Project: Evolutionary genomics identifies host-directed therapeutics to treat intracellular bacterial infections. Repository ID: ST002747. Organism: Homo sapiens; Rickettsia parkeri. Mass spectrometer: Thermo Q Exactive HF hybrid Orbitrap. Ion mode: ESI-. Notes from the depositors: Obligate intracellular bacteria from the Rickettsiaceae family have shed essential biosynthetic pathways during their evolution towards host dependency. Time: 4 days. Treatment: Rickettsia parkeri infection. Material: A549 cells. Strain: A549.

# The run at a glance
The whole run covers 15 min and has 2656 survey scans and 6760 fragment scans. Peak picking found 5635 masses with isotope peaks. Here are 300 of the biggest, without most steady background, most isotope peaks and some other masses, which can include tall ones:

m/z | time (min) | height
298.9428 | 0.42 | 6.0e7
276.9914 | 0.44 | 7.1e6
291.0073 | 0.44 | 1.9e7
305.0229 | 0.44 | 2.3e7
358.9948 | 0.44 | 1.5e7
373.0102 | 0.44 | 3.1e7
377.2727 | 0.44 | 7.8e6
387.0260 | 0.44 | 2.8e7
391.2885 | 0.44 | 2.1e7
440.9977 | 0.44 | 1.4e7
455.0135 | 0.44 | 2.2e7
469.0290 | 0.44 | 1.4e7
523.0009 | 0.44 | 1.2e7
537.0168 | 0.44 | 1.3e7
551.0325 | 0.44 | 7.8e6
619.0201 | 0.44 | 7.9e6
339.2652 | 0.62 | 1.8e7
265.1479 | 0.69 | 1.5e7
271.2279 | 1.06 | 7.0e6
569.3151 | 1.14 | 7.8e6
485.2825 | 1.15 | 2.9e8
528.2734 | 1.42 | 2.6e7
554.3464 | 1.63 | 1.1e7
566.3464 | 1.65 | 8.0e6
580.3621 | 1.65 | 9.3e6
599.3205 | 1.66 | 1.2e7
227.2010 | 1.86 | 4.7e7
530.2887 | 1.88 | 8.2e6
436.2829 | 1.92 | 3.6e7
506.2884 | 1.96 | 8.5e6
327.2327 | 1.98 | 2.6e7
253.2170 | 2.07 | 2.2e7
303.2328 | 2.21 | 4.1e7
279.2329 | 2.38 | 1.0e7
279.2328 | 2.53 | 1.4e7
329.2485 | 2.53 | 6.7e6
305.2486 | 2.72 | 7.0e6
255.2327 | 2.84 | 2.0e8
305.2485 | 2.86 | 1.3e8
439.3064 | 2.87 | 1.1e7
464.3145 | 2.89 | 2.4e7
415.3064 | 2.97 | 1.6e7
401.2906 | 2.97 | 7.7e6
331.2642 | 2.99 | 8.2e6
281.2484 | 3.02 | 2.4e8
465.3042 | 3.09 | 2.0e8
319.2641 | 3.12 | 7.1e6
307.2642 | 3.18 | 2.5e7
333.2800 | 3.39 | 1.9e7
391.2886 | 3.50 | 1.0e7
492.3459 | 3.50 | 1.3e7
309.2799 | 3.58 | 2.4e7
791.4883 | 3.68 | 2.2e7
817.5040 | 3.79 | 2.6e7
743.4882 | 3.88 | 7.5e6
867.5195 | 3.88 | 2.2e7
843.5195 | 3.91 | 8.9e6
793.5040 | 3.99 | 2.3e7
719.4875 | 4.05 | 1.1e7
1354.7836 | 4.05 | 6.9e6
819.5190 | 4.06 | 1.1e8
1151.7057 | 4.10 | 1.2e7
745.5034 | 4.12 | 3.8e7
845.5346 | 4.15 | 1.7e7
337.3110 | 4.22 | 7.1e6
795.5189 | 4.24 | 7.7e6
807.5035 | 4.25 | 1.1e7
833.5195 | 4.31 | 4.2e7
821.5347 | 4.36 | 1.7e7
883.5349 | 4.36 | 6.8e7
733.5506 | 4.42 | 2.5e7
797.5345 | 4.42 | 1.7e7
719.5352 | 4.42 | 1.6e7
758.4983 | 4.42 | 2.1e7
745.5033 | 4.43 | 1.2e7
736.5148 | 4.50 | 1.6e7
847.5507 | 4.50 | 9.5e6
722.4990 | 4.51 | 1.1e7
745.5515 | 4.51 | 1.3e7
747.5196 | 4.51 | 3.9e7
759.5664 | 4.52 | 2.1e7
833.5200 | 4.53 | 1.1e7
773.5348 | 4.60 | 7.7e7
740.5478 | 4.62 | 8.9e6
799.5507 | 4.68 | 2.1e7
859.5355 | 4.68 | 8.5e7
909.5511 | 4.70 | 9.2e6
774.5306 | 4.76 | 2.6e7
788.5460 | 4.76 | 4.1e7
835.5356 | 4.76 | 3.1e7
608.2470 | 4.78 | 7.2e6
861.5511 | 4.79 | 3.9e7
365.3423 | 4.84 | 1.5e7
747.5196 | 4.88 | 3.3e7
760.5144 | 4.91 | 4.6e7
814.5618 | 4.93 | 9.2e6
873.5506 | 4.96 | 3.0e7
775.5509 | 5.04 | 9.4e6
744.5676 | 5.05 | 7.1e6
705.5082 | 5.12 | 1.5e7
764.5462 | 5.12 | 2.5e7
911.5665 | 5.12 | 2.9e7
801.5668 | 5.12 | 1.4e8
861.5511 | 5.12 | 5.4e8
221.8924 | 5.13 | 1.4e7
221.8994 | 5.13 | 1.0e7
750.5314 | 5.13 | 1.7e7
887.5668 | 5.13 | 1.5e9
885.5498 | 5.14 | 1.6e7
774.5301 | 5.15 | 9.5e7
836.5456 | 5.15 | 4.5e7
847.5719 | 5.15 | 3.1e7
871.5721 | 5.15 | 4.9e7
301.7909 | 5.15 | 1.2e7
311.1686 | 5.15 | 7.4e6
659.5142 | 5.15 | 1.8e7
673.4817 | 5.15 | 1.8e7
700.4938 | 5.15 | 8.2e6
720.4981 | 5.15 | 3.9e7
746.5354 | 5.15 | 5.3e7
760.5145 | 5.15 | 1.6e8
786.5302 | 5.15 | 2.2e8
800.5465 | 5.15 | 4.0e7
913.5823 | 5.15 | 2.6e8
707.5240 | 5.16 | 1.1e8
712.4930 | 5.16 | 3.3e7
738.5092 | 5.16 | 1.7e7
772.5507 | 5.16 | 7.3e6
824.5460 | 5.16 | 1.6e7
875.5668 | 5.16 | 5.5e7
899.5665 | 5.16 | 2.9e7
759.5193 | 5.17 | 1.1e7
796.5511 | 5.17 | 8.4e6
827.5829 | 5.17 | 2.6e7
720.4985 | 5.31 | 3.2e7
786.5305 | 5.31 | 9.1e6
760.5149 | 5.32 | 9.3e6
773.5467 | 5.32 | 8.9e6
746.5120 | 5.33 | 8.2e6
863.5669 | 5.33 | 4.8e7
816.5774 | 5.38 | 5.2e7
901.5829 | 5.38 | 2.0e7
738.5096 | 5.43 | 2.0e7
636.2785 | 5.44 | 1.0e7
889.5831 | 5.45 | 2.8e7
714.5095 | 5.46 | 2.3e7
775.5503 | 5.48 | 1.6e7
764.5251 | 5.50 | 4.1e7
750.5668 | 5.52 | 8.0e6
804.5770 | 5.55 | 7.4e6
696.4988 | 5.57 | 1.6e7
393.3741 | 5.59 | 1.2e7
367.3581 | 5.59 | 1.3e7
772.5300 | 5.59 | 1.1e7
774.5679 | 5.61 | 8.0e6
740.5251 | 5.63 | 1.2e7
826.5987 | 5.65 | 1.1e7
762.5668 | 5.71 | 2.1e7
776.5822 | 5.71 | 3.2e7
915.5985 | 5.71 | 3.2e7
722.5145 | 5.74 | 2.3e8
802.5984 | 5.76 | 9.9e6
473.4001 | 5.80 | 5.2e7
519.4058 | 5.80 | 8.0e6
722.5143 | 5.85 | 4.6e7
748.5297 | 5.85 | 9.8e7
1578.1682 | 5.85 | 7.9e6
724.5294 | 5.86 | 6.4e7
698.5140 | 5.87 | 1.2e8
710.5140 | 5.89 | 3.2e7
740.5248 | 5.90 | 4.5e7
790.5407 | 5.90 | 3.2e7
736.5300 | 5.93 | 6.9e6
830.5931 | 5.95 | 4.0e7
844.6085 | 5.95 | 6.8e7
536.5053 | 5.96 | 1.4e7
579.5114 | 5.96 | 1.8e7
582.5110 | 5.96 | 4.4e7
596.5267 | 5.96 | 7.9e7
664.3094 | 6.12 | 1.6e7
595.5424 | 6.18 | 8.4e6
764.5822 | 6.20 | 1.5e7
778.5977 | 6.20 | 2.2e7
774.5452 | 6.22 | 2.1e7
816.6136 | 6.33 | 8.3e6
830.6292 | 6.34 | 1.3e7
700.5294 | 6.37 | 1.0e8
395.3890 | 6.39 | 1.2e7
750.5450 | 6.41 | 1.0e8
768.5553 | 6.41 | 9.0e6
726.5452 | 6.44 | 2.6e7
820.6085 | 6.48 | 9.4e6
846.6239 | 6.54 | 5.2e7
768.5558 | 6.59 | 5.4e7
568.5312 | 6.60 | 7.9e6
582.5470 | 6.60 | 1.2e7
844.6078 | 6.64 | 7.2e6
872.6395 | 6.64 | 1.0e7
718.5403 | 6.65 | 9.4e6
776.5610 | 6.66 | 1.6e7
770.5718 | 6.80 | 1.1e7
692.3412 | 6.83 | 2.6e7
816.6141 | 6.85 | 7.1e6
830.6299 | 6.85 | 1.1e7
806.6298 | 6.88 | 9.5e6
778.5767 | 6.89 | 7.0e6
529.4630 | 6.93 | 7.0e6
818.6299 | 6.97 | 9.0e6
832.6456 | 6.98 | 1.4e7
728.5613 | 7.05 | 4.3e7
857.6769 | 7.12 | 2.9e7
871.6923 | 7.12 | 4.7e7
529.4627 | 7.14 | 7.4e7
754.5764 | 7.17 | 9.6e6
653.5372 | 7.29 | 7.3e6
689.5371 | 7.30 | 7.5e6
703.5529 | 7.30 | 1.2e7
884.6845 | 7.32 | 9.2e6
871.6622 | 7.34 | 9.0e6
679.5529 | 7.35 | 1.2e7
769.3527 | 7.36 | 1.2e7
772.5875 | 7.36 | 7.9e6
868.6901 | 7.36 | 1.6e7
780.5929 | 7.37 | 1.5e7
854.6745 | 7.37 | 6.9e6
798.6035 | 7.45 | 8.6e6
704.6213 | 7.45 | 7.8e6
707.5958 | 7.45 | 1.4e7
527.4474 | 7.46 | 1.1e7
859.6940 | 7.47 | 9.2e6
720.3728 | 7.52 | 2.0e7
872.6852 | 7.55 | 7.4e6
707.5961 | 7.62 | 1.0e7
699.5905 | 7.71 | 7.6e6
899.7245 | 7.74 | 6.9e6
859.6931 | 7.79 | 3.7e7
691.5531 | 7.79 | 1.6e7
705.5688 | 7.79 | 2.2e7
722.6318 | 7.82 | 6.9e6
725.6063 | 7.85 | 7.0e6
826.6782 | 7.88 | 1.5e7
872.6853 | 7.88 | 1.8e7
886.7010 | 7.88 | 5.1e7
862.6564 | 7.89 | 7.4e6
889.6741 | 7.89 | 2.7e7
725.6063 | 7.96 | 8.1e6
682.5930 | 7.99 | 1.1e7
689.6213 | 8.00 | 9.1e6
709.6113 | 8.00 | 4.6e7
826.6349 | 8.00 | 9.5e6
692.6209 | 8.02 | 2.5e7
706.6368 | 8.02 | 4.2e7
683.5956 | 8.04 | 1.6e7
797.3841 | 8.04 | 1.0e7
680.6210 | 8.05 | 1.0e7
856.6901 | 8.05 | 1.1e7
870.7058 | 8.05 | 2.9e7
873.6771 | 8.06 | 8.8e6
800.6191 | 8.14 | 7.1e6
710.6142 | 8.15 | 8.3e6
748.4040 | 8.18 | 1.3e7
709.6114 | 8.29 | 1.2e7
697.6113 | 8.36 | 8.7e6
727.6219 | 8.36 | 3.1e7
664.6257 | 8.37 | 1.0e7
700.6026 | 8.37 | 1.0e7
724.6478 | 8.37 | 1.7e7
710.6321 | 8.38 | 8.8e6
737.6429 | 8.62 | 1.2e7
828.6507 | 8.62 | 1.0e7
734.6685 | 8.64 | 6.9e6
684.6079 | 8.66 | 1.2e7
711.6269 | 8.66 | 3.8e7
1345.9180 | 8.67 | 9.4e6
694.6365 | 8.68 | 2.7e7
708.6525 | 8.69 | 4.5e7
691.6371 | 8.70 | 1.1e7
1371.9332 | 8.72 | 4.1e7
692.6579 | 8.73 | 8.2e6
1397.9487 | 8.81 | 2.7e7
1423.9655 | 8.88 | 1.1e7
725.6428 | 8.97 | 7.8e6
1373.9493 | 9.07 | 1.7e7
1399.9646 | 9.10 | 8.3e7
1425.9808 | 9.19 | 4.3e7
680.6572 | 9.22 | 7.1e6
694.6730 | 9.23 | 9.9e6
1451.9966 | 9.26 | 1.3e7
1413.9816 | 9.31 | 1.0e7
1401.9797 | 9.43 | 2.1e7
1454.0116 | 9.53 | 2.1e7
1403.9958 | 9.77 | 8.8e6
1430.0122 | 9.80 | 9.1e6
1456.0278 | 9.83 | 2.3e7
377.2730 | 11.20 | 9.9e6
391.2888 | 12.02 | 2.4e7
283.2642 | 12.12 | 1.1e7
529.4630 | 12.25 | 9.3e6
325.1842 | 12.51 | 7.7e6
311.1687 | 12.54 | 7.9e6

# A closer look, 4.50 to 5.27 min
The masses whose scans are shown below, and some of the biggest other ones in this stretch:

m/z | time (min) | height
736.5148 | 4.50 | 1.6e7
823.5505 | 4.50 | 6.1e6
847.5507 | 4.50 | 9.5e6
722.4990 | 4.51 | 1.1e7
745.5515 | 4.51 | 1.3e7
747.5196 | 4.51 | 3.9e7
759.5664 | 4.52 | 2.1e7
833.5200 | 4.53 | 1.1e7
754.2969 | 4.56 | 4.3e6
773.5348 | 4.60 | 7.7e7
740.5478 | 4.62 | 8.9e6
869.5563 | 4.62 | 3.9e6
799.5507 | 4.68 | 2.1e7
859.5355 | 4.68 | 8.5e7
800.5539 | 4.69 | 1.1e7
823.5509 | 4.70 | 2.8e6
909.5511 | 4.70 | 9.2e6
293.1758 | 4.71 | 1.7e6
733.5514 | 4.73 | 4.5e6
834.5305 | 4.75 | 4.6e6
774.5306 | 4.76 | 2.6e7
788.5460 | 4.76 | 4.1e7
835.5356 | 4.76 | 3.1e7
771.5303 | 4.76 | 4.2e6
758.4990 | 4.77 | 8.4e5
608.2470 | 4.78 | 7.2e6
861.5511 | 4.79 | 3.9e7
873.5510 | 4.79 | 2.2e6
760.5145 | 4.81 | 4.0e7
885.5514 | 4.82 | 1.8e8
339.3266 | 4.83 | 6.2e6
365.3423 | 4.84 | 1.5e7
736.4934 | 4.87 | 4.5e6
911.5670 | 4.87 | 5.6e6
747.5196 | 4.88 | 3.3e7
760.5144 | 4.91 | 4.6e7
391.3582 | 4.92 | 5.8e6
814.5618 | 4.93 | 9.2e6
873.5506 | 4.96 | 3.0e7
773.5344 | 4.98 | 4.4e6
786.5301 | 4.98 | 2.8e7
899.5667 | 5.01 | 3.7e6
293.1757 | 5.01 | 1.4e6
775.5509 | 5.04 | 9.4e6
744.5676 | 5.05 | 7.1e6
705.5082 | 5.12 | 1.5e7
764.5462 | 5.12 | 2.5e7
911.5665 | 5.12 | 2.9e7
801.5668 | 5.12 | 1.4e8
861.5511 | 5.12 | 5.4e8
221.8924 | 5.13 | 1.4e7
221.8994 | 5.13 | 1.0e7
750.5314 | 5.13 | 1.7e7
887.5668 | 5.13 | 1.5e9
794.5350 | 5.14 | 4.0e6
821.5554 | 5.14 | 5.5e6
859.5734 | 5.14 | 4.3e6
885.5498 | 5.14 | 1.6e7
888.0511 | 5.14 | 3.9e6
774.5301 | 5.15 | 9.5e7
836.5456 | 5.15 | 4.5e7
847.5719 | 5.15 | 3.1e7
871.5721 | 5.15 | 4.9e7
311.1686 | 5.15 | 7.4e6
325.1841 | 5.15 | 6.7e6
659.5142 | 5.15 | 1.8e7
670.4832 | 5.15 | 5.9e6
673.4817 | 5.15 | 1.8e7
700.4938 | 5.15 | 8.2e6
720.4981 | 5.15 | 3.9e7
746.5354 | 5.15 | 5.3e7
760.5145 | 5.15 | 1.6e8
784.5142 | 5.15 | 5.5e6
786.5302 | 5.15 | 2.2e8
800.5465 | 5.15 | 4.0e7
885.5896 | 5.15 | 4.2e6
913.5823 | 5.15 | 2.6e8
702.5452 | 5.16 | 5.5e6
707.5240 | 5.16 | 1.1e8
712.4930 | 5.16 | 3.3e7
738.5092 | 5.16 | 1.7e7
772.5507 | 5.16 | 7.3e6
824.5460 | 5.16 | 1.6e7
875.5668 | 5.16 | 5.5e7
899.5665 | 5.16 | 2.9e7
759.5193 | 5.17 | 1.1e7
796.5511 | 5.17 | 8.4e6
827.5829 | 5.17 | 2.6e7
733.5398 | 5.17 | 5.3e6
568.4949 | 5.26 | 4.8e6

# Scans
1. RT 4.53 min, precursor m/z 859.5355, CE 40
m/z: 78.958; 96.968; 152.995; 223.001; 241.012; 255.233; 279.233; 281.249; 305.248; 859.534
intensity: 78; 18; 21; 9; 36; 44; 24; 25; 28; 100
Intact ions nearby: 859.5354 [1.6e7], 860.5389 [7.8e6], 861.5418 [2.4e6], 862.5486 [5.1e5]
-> Peaks explained: 305.248 C20H33O2-, 281.249 C18H33O2-, 279.233 C18H31O2-, 255.233 C16H31O2-, 241.012 C6H10O8P-, 152.995 C3H6O5P-. [M-H]- of PI 36:3, C45H81O13P (rule-based lipid annotation). Only the total of carbons and double bonds is known.

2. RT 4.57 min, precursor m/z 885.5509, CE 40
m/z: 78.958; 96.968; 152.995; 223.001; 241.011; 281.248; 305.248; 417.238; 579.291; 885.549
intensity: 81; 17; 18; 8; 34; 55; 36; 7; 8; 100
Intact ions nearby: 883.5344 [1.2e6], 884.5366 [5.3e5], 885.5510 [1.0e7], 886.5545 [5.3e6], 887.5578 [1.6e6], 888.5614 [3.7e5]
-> Fragments: 305.248 C20H33O2-, 281.248 C18H33O2-. Fragments are those of a phosphatidylinositol. Mass fits PI 18:1_20:3, C47H83O13P, as [M-H]-.

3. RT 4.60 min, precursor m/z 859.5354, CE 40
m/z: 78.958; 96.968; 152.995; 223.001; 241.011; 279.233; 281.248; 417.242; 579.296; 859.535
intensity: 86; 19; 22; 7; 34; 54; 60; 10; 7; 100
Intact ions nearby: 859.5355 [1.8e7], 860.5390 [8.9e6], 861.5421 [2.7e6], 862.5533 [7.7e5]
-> The fragments point to phosphatidylinositol: PI 18:1_18:2, C45H81O13P, [M-H]-.

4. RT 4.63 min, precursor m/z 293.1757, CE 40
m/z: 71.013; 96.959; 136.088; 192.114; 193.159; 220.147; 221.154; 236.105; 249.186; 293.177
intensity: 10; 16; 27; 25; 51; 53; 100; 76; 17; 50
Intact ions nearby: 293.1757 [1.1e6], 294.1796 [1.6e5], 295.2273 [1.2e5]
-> Level 4: C17H25O4-.

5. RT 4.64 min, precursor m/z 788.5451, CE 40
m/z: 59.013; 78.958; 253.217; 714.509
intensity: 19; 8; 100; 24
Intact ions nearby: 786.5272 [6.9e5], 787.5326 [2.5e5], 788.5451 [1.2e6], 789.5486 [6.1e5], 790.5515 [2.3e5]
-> [M+CH3COO]- of PC 16:1_16:1, C40H76NO8P (rule-based lipid annotation).

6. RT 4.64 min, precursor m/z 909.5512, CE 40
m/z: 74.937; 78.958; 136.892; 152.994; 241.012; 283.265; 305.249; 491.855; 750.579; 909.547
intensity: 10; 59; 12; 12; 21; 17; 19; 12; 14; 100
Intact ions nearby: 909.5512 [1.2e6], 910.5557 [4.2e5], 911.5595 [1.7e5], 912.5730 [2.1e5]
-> Fragment formulas: 305.249 C20H33O2-, 241.012 C6H10O8P-. PI 20:3_20:3, C49H83O13P, [M-H]-; phosphatidylinositol by its class-specific fragments.

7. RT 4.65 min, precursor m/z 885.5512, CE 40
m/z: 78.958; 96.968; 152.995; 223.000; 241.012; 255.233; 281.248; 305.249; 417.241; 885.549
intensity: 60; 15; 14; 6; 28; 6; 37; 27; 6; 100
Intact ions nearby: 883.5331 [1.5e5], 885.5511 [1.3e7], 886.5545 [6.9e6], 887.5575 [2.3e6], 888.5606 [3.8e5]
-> The fragments point to phosphatidylinositol: PI 18:1_20:3, C47H83O13P, [M-H]-. Double-bond positions are not determined.

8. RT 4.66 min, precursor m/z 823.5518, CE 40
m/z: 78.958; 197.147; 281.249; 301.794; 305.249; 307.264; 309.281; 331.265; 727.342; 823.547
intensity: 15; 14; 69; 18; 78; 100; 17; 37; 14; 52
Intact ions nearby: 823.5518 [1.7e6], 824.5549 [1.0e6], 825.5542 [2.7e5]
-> Assigned product ions: 307.264 C20H35O2-, 305.249 C20H33O2-, 281.249 C18H33O2-. Likely formula C46H81O10P ([M-H]-, ion C46H80O10P-). Likely class: Glycerophospholipids.

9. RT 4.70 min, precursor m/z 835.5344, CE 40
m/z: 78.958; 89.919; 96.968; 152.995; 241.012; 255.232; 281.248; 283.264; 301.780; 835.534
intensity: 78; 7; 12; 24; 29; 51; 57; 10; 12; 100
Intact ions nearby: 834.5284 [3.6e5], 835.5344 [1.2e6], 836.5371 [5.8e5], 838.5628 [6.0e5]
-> Assigned product ions: 281.248 C18H33O2-, 255.232 C16H31O2-, 241.012 C6H10O8P-, 152.995 C3H6O5P-. [M-H]- of PI 16:0_18:1, C43H81O13P (rule-based lipid annotation).

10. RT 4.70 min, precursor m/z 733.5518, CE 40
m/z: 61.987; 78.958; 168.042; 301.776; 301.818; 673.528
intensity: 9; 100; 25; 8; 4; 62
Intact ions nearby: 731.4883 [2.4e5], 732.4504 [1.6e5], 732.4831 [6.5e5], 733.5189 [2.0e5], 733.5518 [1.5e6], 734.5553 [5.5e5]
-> Fragments are those of a sphingomyelin. Mass fits SM 33:1;O2, C38H77N2O6P, as [M+HCOO]-. Sum composition; the individual chains are not resolved.

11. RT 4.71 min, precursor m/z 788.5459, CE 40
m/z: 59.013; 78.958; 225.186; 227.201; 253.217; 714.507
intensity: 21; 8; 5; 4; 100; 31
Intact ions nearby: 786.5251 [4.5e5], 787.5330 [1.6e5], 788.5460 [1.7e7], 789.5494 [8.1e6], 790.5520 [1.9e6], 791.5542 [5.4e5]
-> Assigned ions: 714.507 C39H73NO8P-, 253.217 C16H29O2-, 225.186 C14H25O2-. Level 3: PC 16:1_16:1 | C40H76NO8P | [M+CH3COO]-. Chain lengths come from the fragments; sn-positions and double-bond positions are open.

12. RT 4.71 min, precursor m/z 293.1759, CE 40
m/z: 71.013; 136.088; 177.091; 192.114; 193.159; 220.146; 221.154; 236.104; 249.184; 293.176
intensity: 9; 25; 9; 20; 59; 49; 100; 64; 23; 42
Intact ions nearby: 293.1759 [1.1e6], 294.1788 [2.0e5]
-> Fragment formulas: 221.154 C14H21O2-, 193.159 C13H21O-. Formula only (level 4): ion C17H25O4-; adduct uncertain.

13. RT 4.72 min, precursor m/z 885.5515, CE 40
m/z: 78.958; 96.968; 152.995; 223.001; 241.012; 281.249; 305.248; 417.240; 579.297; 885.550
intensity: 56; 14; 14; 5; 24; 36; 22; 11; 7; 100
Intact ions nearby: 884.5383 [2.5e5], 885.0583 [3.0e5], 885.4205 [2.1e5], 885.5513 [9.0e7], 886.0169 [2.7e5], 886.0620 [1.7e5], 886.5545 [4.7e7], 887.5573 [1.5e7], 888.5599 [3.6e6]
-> Fragments: 305.248 C20H33O2-, 281.249 C18H33O2-, 241.012 C6H10O8P-, 96.968 H2O4P-. [M-H]- of PI 18:1_20:3, C47H83O13P (rule-based lipid annotation). Chain lengths come from the fragments; sn-positions and double-bond positions are open.

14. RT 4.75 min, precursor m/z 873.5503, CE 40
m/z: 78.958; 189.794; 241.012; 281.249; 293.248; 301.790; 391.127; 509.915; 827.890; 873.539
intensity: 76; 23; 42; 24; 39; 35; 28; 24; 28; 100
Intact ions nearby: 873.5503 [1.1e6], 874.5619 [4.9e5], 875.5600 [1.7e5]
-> Fragment formulas: 241.012 C6H10O8P-, 78.958 O3P-. The fragments point to phosphatidylinositol: PI 18:1_19:2, C46H83O13P, [M-H]-. Double-bond positions are not determined.

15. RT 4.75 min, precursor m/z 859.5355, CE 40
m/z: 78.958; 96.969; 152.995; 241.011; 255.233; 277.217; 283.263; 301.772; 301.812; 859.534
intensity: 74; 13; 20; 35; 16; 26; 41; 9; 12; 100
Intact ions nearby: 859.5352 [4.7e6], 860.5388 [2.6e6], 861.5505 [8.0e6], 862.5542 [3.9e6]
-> Fragments are those of a phosphatidylinositol. Mass fits PI 18:0_18:3, C45H81O13P, as [M-H]-. Chain lengths come from the fragments; sn-positions and double-bond positions are open.

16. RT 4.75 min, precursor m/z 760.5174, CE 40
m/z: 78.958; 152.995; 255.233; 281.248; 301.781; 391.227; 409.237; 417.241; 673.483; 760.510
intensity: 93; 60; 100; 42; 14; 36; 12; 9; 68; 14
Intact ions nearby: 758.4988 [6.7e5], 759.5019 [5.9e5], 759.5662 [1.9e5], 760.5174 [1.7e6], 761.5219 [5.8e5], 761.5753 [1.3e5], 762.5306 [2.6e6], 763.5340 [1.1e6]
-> [M-H]- of PS 16:0_18:1, C40H76NO10P (rule-based lipid annotation). Chain lengths come from the fragments; sn-positions and double-bond positions are open.

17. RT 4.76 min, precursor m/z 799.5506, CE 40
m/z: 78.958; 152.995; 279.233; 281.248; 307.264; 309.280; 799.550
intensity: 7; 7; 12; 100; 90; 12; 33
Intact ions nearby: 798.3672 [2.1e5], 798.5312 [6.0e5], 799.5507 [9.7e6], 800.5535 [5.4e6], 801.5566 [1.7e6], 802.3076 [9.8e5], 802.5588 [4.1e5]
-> Level 3: PG 18:1_20:2 | C44H81O10P | [M-H]-.

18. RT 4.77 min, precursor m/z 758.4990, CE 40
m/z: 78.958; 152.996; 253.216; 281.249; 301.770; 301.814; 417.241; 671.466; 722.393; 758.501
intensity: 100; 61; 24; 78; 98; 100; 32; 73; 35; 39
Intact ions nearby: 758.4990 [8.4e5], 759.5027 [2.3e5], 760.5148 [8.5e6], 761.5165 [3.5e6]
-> Lipid: PS 16:1_18:1 (C40H74NO10P, [M-H]-). Double-bond positions are not determined.

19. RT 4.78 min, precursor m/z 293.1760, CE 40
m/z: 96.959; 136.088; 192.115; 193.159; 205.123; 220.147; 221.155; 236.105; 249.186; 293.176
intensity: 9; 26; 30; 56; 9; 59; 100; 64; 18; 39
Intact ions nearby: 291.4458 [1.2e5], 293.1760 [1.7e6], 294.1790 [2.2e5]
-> Fragment formulas: 249.186 C16H25O2-, 221.155 C14H21O2-, 193.159 C13H21O-. Formula only (level 4): ion C17H25O4-; adduct uncertain.

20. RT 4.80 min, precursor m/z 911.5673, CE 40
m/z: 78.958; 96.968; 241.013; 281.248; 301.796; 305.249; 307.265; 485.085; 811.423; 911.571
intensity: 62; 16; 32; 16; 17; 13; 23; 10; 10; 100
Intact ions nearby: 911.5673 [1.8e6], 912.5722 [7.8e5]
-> Level 3: PI 20:2_20:3 | C49H85O13P | [M-H]-.

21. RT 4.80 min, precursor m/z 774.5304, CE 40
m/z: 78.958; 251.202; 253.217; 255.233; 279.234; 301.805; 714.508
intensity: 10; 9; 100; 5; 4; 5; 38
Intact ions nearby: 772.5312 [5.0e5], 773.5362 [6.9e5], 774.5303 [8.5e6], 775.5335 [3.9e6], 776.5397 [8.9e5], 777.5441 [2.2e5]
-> Comes out with scan 5, and the two masses fit one molecule, C40H76NO8P, as [M+CH3COO]- there and [M+HCOO]- here. Fragments are those of a phosphatidylcholine. Mass fits PC 16:1_16:1, C40H76NO8P, as [M+HCOO]-. Double-bond positions are not determined.

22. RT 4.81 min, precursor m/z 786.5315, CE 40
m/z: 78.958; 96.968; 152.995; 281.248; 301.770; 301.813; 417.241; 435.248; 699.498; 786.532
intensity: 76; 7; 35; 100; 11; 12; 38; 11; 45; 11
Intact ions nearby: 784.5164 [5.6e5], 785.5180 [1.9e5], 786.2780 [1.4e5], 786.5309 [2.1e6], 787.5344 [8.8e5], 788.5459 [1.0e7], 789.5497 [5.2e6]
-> The fragments point to phosphatidylserine: PS 18:1_18:1, C42H78NO10P, [M-H]-. Double-bond positions are not determined.

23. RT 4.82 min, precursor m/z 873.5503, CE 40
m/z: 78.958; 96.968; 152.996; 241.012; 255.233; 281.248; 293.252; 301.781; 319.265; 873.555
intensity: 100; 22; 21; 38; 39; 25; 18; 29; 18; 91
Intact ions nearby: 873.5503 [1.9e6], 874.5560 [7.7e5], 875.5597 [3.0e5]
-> Level 3: PI 16:0_21:3 | C46H83O13P | [M-H]-.

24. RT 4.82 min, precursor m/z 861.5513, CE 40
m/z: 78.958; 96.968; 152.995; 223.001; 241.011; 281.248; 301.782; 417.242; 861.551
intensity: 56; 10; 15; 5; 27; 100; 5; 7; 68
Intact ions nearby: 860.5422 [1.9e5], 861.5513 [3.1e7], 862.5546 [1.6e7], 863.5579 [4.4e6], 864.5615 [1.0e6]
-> Fragments are those of a phosphatidylinositol. Mass fits PI 18:1_18:1, C45H83O13P, as [M-H]-. Double-bond positions are not determined.

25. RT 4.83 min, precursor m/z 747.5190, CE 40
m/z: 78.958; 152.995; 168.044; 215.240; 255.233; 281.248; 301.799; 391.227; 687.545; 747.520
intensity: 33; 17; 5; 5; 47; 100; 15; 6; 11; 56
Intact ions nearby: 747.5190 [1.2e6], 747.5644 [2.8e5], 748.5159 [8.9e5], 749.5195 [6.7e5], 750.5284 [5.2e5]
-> Level 3: PG 16:0_18:1 | C40H77O10P | [M-H]-. Chain lengths come from the fragments; sn-positions and double-bond positions are open.

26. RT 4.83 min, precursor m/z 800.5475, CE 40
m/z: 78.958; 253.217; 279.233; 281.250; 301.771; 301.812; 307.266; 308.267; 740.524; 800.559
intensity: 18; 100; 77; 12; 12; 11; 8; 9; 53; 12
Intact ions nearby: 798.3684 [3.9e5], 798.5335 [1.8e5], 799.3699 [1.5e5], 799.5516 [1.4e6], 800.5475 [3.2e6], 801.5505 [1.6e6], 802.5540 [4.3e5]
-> PC 16:1_18:2, C42H78NO8P, [M+HCOO]-; phosphatidylcholine by its class-specific fragments. Chain lengths come from the fragments; sn-positions and double-bond positions are open.

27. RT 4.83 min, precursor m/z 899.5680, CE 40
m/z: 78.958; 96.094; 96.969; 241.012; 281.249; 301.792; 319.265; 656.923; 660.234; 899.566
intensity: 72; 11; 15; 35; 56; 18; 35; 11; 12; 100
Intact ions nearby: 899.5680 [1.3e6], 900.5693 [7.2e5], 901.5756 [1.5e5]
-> Fragments are those of a phosphatidylinositol. Mass fits PI 18:1_21:3, C48H85O13P, as [M-H]-. Double-bond positions are not determined.

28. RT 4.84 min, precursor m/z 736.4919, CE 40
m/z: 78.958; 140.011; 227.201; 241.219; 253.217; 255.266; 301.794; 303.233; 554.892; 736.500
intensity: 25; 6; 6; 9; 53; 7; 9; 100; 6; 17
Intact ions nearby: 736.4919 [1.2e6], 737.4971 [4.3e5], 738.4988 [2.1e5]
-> [M-H]- of PE 16:1_20:4, C41H72NO8P (rule-based lipid annotation).

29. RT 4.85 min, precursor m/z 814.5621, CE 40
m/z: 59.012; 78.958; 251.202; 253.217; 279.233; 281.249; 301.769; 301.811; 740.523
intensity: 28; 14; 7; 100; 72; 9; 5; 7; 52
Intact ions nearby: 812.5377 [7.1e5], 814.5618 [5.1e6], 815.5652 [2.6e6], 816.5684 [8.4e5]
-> Fragment formulas: 740.523 C41H75NO8P-, 279.233 C18H31O2-, 253.217 C16H29O2-. PC 16:1_18:2, C42H78NO8P, [M+CH3COO]-; phosphatidylcholine by its class-specific fragments.

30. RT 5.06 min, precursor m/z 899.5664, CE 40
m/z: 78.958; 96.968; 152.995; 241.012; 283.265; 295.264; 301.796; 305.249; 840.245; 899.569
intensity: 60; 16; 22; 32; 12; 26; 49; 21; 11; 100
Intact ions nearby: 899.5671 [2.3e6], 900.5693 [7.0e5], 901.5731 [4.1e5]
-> Peaks explained: 295.264 C19H35O2-, 241.012 C6H10O8P-, 152.995 C3H6O5P-. phosphatidylinositol; PI 19:1_20:3; C48H85O13P; [M-H]-.

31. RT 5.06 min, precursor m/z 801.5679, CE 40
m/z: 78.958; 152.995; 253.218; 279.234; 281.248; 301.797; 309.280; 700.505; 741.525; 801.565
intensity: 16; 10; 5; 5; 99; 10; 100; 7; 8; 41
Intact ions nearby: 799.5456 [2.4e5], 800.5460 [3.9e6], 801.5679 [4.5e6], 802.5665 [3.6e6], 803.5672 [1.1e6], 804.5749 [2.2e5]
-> Level 3: PG 18:1_20:1 | C44H83O10P | [M-H]-. Chain lengths come from the fragments; sn-positions and double-bond positions are open.

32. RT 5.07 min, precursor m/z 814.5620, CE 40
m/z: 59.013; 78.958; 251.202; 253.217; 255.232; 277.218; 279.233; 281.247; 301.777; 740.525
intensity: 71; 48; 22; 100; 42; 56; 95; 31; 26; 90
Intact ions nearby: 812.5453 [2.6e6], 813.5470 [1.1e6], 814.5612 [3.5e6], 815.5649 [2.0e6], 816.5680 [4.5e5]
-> Fragment formulas: 279.233 C18H31O2-, 255.232 C16H31O2-, 253.217 C16H29O2-. Fragments are those of a phosphatidylcholine. Mass fits PC 34:3, C42H78NO8P, as [M+CH3COO]-.

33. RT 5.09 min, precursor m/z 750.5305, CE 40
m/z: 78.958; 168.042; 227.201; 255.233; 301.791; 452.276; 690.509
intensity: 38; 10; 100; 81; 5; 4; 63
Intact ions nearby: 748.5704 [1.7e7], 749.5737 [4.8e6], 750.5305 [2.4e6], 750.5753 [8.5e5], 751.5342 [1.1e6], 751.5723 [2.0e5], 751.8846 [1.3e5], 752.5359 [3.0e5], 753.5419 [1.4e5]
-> Fragment formulas: 690.509 C37H73NO8P-, 255.233 C16H31O2-, 227.201 C14H27O2-, 168.042 C4H11NO4P-. Lipid: PC 14:0_16:0 (C38H76NO8P, [M+HCOO]-). The spectrum gives chain length, not branching or attachment site.

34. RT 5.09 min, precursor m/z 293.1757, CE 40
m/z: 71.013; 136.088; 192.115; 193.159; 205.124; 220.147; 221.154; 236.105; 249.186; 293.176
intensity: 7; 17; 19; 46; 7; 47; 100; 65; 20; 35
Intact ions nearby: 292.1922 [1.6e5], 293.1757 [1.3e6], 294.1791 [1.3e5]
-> Fragment formulas: 249.186 C16H25O2-, 221.154 C14H21O2-, 193.159 C13H21O-. The ion is best explained as C17H25O4-.

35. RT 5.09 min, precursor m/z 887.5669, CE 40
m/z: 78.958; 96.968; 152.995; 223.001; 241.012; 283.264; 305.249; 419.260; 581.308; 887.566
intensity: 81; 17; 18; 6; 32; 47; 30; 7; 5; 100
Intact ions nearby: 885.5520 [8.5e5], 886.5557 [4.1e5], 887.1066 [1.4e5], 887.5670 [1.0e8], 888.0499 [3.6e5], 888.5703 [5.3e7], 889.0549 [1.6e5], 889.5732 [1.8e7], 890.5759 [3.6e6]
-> phosphatidylinositol; PI 18:0_20:3; C47H85O13P; [M-H]-. Double-bond positions are not determined.

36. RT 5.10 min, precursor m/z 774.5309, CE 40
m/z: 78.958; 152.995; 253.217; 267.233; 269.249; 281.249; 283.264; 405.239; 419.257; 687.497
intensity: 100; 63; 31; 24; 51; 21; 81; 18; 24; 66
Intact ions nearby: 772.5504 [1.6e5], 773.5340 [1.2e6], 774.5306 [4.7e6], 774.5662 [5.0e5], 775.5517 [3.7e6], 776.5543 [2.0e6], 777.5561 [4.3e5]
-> Assigned ions: 687.497 C38H72O8P-, 283.264 C18H35O2-, 152.995 C3H6O5P-. Fragments are those of a phosphatidylserine. Mass fits PS 35:1, C41H78NO10P, as [M-H]-. Sum composition; the individual chains are not resolved.

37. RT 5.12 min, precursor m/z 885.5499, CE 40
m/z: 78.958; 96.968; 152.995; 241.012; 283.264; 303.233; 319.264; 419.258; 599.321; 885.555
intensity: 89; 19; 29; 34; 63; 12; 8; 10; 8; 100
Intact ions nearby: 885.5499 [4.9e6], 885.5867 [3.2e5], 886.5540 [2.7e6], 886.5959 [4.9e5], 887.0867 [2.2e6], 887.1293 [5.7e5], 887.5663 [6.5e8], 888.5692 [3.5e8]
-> Peaks explained: 283.264 C18H35O2-, 241.012 C6H10O8P-. [M-H]- of PI 38:4, C47H83O13P (rule-based lipid annotation). Only the total of carbons and double bonds is known.

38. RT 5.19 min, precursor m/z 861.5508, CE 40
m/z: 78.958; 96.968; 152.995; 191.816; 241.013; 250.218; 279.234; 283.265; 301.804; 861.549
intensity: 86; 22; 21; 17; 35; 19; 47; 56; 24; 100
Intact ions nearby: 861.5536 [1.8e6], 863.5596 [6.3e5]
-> phosphatidylinositol; PI 18:0_18:2; C45H83O13P; [M-H]-. Chain lengths come from the fragments; sn-positions and double-bond positions are open.

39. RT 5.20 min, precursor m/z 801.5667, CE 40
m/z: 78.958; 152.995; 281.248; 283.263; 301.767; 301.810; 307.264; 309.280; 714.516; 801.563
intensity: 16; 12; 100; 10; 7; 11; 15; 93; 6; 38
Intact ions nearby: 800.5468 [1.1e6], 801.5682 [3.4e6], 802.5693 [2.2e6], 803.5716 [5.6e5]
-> Fragments are those of a phosphatidylglycerol (or its isomer BMP). Mass fits PG 18:1_20:1, C44H83O10P, as [M-H]-.

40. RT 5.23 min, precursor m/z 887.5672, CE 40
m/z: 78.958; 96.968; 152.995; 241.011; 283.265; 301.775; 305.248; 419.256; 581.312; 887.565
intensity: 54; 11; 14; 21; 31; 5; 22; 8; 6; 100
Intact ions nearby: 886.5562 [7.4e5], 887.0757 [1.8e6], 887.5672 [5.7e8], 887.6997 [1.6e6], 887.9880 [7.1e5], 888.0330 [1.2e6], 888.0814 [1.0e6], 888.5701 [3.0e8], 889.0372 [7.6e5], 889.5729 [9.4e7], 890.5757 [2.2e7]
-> The fragments point to phosphatidylinositol: PI 18:0_20:3, C47H85O13P, [M-H]-. Double-bond positions are not determined.

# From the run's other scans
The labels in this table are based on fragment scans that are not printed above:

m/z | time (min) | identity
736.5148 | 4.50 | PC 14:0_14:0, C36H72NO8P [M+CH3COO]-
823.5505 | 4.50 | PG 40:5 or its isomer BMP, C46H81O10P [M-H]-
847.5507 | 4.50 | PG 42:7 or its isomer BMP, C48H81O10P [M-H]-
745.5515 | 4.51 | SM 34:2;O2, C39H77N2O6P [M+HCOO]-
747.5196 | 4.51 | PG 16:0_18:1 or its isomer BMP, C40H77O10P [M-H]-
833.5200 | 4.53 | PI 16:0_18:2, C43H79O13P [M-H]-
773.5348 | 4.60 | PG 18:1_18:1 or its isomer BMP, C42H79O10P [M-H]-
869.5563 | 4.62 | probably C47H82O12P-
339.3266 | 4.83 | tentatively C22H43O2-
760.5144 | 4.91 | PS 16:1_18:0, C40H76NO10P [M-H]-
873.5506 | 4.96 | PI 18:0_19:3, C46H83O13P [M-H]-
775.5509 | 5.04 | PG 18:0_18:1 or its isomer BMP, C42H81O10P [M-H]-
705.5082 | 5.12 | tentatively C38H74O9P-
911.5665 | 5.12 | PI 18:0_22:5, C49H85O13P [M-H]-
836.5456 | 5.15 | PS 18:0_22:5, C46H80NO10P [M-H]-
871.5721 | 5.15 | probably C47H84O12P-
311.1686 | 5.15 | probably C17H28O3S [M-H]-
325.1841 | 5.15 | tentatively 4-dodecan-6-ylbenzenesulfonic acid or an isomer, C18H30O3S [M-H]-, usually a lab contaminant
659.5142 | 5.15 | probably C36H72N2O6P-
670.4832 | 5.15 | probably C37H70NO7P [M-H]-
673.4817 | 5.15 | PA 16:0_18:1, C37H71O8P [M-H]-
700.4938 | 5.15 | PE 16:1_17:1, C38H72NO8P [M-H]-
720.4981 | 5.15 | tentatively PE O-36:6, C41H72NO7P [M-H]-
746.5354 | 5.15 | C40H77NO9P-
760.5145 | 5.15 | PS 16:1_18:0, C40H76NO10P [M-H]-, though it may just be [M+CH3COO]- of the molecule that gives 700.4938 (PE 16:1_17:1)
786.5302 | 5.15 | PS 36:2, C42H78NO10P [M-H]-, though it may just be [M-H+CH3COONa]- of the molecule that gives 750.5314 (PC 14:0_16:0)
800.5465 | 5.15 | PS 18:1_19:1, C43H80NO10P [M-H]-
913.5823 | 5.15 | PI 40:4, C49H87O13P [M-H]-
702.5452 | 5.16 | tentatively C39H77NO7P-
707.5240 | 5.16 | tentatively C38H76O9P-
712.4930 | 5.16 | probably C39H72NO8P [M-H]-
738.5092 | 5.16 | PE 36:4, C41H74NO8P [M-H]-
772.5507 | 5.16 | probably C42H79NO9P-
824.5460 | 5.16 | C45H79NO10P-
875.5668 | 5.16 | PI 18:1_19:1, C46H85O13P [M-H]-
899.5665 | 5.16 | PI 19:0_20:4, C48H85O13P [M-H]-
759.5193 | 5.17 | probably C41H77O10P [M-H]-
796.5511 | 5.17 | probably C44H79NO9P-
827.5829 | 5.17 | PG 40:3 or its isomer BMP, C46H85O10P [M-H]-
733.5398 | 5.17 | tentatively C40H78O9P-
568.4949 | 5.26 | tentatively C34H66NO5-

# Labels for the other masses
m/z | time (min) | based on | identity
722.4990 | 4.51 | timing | probably [M+HCOO]- of the molecule that gives 736.5148 (PC 14:0_14:0)
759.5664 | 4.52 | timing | probably [M+CH3COO]- of the molecule that gives 745.5515 (SM 34:2;O2)
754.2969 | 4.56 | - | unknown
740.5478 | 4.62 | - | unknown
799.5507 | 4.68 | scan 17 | PG 18:1_20:2 or its isomer BMP, C44H81O10P [M-H]-
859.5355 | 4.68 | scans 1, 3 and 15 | PI 36:3, C45H81O13P [M-H]-
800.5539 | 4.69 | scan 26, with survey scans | probably an isotope peak of 799.5507, and not the ion that its scan alone suggests
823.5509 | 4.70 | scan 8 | probably C46H81O10P [M-H]-
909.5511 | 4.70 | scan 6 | PI 20:3_20:3, C49H83O13P [M-H]-
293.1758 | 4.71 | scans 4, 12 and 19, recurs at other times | C17H25O4- (perhaps background, or a peak's tail)
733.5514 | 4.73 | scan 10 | SM 33:1;O2, C38H77N2O6P [M+HCOO]-
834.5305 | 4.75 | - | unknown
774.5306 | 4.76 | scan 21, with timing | probably [M+HCOO]- of the molecule that gives 788.5460 (PC 16:1_16:1)
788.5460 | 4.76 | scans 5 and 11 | PC 16:1_16:1, C40H76NO8P [M+CH3COO]-
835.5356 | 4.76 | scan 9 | PI 16:0_18:1, C43H81O13P [M-H]-
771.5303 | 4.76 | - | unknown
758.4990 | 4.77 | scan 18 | PS 16:1_18:1, C40H74NO10P [M-H]-
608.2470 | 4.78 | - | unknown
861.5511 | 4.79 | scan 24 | PI 18:1_18:1, C45H83O13P [M-H]-
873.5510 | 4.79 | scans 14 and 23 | PI 18:1_19:2, C46H83O13P [M-H]-
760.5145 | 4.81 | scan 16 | PS 16:0_18:1, C40H76NO10P [M-H]-
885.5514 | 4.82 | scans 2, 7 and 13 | PI 18:1_20:3, C47H83O13P [M-H]-
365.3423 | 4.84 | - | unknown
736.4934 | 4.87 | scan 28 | PE 16:1_20:4, C41H72NO8P [M-H]-
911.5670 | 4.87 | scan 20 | PI 20:2_20:3, C49H85O13P [M-H]-
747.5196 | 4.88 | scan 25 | PG 16:0_18:1 or its isomer BMP, C40H77O10P [M-H]-
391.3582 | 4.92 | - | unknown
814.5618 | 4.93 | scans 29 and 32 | PC 16:1_18:2, C42H78NO8P [M+CH3COO]-
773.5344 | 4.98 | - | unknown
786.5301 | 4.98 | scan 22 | PS 18:1_18:1, C42H78NO10P [M-H]-
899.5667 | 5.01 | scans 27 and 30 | PI 18:1_21:3, C48H85O13P [M-H]-
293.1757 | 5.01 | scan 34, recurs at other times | C17H25O4- (perhaps background, or a peak's tail)
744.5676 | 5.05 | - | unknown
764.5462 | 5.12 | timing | probably [M+CH3COO]- of the molecule that gives 750.5314 (PC 14:0_16:0)
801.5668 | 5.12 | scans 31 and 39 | PG 18:1_20:1 or its isomer BMP, C44H83O10P [M-H]-
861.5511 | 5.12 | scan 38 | PI 18:0_18:2, C45H83O13P [M-H]-
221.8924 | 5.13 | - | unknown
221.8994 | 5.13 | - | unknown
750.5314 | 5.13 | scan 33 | PC 14:0_16:0, C38H76NO8P [M+HCOO]-
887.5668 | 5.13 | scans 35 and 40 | PI 18:0_20:3, C47H85O13P [M-H]-
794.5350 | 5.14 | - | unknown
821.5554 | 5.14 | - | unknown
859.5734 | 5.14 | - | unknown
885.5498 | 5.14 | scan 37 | PI 38:4, C47H83O13P [M-H]-
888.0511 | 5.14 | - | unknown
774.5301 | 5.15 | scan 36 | PS 35:1, C41H78NO10P [M-H]-
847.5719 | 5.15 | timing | probably [M+HCOO]- of the molecule that gives 801.5668 (PG 18:1_20:1 or its isomer BMP)
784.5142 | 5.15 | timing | probably [M+HCOO]- of the molecule that gives 738.5092 (PE 36:4)
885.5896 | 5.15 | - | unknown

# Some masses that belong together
- At 4.50 min, 2 masses probably come from one molecule, PC 14:0_14:0 (C36H72NO8P): 736.5148 [M+CH3COO]- and 722.4990 [M+HCOO]-.
- At 4.51 min, 2 masses probably come from one molecule, SM 34:2;O2 (C39H77N2O6P): 745.5515 [M+HCOO]- and 759.5664 [M+CH3COO]-.
- At 4.76 min, 2 masses probably come from one molecule, PC 16:1_16:1 (C40H76NO8P): 788.5460 [M+CH3COO]- and 774.5306 [M+HCOO]-.
- At 5.12 min, 2 masses probably come from one molecule, PG 18:1_20:1 or its isomer BMP (C44H83O10P): 801.5668 [M-H]- and 847.5719 [M+HCOO]-.
- At 5.13 min, 2 masses probably come from one molecule, PC 14:0_16:0 (C38H76NO8P): 750.5314 [M+HCOO]- and 764.5462 [M+CH3COO]-.
- At 5.16 min, 2 masses probably come from one molecule, PE 36:4 (C41H74NO8P): 738.5092 [M-H]- and 784.5142 [M+HCOO]-.